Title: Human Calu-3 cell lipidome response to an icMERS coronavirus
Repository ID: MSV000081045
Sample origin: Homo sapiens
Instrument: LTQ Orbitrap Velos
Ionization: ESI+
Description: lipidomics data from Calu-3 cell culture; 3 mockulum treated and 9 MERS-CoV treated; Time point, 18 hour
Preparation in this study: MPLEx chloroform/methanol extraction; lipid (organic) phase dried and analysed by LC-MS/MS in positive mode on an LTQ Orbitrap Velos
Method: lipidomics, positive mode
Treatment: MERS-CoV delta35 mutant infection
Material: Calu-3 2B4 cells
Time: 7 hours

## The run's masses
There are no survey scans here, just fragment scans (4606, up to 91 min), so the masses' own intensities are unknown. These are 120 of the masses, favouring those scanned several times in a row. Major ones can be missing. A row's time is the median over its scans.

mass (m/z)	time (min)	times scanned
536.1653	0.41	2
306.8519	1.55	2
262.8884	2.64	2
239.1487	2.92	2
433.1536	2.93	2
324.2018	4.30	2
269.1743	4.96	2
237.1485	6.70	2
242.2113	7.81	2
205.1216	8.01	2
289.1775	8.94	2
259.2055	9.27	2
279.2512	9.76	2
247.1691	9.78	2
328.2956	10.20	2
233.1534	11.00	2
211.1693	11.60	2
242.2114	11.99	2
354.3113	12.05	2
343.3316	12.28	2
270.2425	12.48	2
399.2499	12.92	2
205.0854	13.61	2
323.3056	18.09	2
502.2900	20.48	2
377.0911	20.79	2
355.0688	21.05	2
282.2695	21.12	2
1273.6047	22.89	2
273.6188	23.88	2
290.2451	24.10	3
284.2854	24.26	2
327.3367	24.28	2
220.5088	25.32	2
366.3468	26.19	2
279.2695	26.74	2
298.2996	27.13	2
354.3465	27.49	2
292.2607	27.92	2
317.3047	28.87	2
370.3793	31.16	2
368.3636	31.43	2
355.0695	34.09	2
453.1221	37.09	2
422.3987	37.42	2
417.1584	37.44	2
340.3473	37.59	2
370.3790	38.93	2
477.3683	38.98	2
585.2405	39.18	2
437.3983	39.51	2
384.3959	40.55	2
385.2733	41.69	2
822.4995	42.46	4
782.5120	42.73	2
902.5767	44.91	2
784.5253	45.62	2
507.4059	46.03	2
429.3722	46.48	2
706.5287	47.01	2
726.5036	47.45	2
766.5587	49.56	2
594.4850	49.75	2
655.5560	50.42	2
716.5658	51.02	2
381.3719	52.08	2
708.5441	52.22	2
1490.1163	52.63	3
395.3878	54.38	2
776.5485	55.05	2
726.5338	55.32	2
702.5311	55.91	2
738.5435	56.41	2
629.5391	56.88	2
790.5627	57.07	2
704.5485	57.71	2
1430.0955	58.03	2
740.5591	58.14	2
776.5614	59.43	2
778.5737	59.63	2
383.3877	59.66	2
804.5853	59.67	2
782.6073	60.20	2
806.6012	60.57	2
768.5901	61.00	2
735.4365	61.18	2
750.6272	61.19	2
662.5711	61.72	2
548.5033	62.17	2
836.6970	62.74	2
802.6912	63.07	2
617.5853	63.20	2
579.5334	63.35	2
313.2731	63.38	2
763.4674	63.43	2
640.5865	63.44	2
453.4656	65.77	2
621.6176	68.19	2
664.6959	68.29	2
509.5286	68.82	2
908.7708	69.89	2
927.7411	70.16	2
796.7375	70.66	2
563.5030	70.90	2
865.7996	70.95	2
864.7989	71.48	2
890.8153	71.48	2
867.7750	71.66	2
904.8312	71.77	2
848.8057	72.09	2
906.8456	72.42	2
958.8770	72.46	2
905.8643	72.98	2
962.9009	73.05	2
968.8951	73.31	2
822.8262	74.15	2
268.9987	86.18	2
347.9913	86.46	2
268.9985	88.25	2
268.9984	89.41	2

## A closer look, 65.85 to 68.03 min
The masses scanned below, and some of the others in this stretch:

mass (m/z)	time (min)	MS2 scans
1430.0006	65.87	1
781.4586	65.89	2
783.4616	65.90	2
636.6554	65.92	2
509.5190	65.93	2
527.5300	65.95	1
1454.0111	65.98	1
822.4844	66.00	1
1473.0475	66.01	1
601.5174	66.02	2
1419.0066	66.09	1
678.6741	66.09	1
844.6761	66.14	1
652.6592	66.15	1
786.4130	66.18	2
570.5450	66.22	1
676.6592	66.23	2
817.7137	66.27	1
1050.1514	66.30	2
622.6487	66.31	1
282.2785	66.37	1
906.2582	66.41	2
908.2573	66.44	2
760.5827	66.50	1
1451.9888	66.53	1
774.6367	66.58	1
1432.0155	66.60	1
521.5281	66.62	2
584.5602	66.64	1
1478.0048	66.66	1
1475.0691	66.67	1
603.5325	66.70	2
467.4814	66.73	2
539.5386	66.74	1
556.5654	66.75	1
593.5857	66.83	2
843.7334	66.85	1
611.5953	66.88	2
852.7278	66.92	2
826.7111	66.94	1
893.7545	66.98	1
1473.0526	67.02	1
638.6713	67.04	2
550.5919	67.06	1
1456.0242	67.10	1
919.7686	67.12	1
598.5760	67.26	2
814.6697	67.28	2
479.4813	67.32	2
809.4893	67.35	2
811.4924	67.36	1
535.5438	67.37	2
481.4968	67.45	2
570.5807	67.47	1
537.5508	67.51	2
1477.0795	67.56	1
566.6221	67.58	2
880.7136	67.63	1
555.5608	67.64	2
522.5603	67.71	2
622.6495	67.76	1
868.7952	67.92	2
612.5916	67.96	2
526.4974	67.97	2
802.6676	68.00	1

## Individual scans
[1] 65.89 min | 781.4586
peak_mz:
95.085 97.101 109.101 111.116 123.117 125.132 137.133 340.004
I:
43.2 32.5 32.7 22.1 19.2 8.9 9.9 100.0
Small ions: 137.133 C10H17+, 125.132 C9H17+, 123.117 C9H15+, 111.116 C8H15+, 109.101 C8H13+, 97.101 C7H13+, 95.085 C7H11+.

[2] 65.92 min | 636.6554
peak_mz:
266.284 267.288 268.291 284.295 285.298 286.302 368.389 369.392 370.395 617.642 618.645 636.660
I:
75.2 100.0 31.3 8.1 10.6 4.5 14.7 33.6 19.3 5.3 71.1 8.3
Ion formula probably C42H84NO2+. What was isolated is the M+2 isotope of that ion.

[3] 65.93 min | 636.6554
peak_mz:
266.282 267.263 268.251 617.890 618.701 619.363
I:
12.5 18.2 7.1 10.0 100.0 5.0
Reads as inorganic or metal-containing ion. A better scan would help confirm this.

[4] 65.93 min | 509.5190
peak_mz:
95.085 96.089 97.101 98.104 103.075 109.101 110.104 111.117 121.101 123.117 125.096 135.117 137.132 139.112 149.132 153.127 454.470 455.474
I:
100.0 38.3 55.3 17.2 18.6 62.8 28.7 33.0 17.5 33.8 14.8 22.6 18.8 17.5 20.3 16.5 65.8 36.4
Small ions: 153.127 C10H17O+, 149.132 C11H17+, 139.112 C9H15O+, 137.132 C10H17+, 135.117 C10H15+, 125.096 C8H13O+, 123.117 C9H15+, 121.101 C9H13+, 111.117 C8H15+, 109.101 C8H13+, 103.075 C5H11O2+, 97.101 C7H13+, 95.085 C7H11+.

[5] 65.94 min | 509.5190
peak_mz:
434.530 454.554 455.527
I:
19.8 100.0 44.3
Reads as inorganic or metal-containing ion.

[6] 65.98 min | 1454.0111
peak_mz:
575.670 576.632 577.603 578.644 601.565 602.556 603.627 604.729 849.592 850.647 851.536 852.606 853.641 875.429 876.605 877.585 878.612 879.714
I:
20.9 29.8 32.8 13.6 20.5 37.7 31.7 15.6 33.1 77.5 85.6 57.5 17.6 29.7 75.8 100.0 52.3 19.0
Ion formula probably C81H147O17P2+. Another ion of the same compound would help confirm this. Much of the strong signal is not assigned to this ion.

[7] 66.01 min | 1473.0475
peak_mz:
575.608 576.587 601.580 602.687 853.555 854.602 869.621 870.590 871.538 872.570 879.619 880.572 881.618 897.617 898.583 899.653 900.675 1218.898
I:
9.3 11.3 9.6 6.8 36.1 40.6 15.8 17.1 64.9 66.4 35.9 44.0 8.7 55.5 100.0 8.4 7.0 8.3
Ion formula probably C81H152NO17P2+. A better scan would help confirm this. Much of the strong signal is not assigned to this ion.

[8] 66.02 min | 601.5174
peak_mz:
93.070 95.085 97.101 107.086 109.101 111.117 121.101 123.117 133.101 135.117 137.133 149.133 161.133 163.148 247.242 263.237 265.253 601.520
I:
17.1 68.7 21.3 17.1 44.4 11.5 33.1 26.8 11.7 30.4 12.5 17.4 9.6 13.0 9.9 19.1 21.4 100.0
Likely formula C39H70O5 ([M+H-H2O]+, ion C39H69O4+).
Peak assignments:
- 601.520 precursor
- 265.253 C18H33O+
- 263.237 C18H31O+
- 247.242 C18H31+
- 163.148 C12H19+
- 161.133 C12H17+
- 149.133 C11H17+
- 137.133 C10H17+
- 135.117 C10H15+
- 133.101 C10H13+
- 123.117 C9H15+
- 121.101 C9H13+
- 111.117 C8H15+
- 109.101 C8H13+
- 107.086 C8H11+
- 97.101 C7H13+
- 95.085 C7H11+
- 93.070 C7H9+

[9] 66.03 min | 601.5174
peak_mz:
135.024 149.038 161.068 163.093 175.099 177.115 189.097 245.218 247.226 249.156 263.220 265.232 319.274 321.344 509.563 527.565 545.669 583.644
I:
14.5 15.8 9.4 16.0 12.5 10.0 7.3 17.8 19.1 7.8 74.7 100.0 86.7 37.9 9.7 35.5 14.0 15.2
Ion formula probably C39H69O4+. A better scan would help confirm this.

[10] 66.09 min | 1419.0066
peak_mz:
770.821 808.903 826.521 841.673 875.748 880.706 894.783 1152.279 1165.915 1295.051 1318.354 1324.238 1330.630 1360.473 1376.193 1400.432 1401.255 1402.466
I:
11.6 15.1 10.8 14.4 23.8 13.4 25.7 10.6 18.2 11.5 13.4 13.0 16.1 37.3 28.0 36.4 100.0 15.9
Ion formula probably C77H146NO17P2+. A better scan would help confirm this. Much of the strong signal is not assigned to this ion.

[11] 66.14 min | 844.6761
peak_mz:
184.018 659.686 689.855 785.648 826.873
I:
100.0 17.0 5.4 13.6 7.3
Ion formula probably C48H95NO8P+. A better scan would help confirm this. Much of the strong signal is not assigned to this ion.

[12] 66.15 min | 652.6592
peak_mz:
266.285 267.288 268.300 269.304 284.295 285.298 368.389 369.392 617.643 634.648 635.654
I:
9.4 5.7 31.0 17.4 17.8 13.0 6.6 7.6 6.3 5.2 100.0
The ion is C42H86NO3+.

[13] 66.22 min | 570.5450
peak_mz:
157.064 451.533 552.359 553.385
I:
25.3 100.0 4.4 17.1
The ion is C35H72NO4+. A better scan would help confirm this.

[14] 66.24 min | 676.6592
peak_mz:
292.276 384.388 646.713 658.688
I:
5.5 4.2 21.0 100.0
Reads as inorganic or metal-containing ion.

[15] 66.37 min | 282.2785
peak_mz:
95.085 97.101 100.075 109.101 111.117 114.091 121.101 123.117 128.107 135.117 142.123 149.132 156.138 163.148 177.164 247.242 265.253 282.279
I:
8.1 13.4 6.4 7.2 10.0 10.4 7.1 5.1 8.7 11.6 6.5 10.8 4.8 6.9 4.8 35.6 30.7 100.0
A weak lead: FA 18:1 amide, C18H35NO, [M+H]+.
Peak assignments:
- 282.279 precursor
- 265.253 C18H33O+ (loss of NH3)
- 247.242 C18H31+ (loss of H2O + NH3)
- 156.138 C9H18NO+
- 149.132 C11H17+
- 142.123 C8H16NO+
- 135.117 C10H15+
- 128.107 C7H14NO+
- 123.117 C9H15+
- 121.101 C9H13+
- 114.091 C6H12NO+
- 111.117 C8H15+
- 109.101 C8H13+
- 100.075 C5H10NO+
- 97.101 C7H13+
- 95.085 C7H11+

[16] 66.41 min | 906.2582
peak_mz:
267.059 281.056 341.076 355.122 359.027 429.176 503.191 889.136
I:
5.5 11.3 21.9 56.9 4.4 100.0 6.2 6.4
Reads as siloxane background ion. A better scan would help confirm this.

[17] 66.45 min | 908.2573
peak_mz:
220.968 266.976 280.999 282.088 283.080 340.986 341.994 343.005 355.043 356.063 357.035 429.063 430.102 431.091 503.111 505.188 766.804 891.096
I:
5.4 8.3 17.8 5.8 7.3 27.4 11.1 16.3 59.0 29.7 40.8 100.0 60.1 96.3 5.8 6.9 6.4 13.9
Reads as siloxane background ion. A better scan would help confirm this.

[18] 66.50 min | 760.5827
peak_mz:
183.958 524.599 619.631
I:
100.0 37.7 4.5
Ion formula probably C42H83NO8P+. A better scan would help confirm this. Much of the strong signal is not assigned to this ion.

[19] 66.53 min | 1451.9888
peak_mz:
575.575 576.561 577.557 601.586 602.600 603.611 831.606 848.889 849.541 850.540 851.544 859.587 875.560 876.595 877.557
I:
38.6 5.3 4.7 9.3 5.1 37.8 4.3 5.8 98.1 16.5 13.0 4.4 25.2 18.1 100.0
Ion formula probably C79H146NaO17P2+. A better scan would help confirm this. Much of the strong signal is not assigned to this ion.

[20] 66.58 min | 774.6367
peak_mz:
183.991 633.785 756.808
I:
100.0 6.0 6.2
Ion formula probably C44H89NO7P+. A better scan would help confirm this.
Peak assignments:
- 183.991 C7H5O4P+•

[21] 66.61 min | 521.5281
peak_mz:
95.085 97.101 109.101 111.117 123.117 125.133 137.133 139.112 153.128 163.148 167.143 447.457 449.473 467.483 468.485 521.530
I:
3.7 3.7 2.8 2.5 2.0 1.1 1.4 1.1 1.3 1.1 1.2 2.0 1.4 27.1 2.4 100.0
Ion formula probably C35H69O2+. Another ion of the same compound would help confirm this.
Peak assignments:
- 521.530 precursor
- 467.483 C31H63O2+ (loss of C4H6)
- 449.473 C31H61O+ (loss of C4H8O)
- 447.457 C31H59O+ (loss of C4H10O)
- 167.143 C11H19O+
- 163.148 C12H19+
- 153.128 C10H17O+
- 139.112 C9H15O+
- 137.133 C10H17+
- 125.133 C9H17+
- 123.117 C9H15+
- 111.117 C8H15+
- 109.101 C8H13+
- 97.101 C7H13+
- 95.085 C7H11+

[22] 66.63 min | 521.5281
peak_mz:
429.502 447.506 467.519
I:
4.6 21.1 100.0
Reads as inorganic or metal-containing ion. A better scan would help confirm this.

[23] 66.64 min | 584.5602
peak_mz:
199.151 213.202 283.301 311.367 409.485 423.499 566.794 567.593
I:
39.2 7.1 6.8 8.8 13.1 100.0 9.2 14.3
Ion formula probably C36H74NO4+.

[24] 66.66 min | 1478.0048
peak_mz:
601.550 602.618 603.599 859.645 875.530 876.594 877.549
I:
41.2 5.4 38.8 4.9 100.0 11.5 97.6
Ion formula probably C81H148NaO17P2+. A better scan would help confirm this. Much of the strong signal is not assigned to this ion.

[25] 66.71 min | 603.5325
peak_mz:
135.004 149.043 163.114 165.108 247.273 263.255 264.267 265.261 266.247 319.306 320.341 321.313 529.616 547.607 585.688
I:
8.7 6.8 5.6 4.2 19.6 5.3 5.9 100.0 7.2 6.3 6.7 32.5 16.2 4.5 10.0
The ion is C39H71O4+. A better scan would help confirm this.

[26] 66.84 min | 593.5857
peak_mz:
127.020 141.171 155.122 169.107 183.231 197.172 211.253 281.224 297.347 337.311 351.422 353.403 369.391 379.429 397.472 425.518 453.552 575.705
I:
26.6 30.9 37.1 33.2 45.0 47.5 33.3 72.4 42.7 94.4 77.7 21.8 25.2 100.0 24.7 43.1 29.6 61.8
Ion formula probably C39H77O3+.

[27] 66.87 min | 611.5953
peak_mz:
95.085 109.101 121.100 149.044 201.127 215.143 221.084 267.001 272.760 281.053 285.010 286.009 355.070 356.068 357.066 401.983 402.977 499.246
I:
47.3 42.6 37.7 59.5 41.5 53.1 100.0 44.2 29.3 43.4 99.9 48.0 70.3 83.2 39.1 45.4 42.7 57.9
Small ions: 109.101 C8H13+, 95.085 C7H11+.

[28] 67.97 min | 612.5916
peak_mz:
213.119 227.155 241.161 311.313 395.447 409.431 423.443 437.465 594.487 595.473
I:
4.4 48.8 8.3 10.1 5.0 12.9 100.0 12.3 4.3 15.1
Ion formula probably C38H78NO4+.

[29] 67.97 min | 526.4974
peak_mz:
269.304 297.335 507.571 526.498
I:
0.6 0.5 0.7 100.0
Reads as inorganic or metal-containing ion. A better scan would help confirm this.

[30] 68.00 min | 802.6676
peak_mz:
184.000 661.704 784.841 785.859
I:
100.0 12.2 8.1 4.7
Probably PC O-38:1, C46H92NO7P, as [M+H]+.
Peak assignments:
- 184.000 C3H7NO6P+

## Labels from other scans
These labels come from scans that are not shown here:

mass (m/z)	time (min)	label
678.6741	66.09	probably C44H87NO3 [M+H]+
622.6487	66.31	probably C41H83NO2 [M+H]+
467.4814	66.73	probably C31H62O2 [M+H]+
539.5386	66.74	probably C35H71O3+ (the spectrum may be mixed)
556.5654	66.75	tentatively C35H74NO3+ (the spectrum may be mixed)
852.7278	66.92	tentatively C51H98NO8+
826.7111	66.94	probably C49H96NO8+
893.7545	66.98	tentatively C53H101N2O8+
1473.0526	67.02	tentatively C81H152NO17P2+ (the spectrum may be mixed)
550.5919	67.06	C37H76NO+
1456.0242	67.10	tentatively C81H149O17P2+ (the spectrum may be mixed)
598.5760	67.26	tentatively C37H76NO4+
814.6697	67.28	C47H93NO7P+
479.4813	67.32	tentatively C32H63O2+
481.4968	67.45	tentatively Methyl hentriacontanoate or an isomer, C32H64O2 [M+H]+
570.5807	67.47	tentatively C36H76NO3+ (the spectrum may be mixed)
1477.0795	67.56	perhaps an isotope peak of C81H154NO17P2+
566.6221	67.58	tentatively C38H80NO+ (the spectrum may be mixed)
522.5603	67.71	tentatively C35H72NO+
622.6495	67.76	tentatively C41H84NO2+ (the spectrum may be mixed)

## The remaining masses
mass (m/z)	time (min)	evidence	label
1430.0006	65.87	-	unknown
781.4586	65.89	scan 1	unknown
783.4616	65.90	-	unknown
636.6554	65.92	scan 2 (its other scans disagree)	perhaps an isotope peak of C42H84NO2+
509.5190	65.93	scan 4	unknown
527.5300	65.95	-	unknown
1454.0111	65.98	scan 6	tentatively C81H147O17P2+ (the spectrum may be mixed)
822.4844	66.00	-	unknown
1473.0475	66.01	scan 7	tentatively C81H152NO17P2+ (the spectrum may be mixed)
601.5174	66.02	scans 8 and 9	probably C39H70O5 [M+H-H2O]+
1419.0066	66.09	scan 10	tentatively C77H146NO17P2+ (the spectrum may be mixed)
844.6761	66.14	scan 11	tentatively C48H95NO8P+ (the spectrum may be mixed)
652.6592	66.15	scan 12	probably C42H86NO3+
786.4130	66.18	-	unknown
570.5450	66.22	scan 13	probably C35H72NO4+
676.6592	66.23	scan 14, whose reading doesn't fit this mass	unknown
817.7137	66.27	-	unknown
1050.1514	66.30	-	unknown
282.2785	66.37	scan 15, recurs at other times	tentatively FA 18:1 amide, C18H35NO [M+H]+, usually a lab contaminant (perhaps background, or a peak's tail)
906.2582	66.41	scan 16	probably a siloxane background ion
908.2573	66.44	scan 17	probably a siloxane background ion
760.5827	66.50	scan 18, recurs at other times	tentatively C42H83NO8P+ (the spectrum may be mixed) (perhaps background, or a peak's tail)
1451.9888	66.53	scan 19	tentatively C79H146NaO17P2+ (the spectrum may be mixed)
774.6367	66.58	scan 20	tentatively C44H89NO7P+
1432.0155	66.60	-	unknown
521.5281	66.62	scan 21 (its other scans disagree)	tentatively C35H69O2+
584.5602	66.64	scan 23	tentatively C36H74NO4+
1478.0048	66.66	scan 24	tentatively C81H148NaO17P2+ (the spectrum may be mixed)
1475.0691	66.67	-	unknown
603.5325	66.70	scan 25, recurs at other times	probably C39H71O4+ (perhaps background, or a peak's tail)
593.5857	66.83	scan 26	tentatively C39H77O3+
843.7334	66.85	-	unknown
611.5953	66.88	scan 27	unknown
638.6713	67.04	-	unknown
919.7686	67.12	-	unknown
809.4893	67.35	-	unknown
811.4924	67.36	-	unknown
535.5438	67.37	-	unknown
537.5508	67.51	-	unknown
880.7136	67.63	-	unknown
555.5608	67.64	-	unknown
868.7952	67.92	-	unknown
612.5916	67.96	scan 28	tentatively C38H78NO4+
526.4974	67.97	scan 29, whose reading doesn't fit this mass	unknown
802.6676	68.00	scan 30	likely PC O-38:1, C46H92NO7P [M+H]+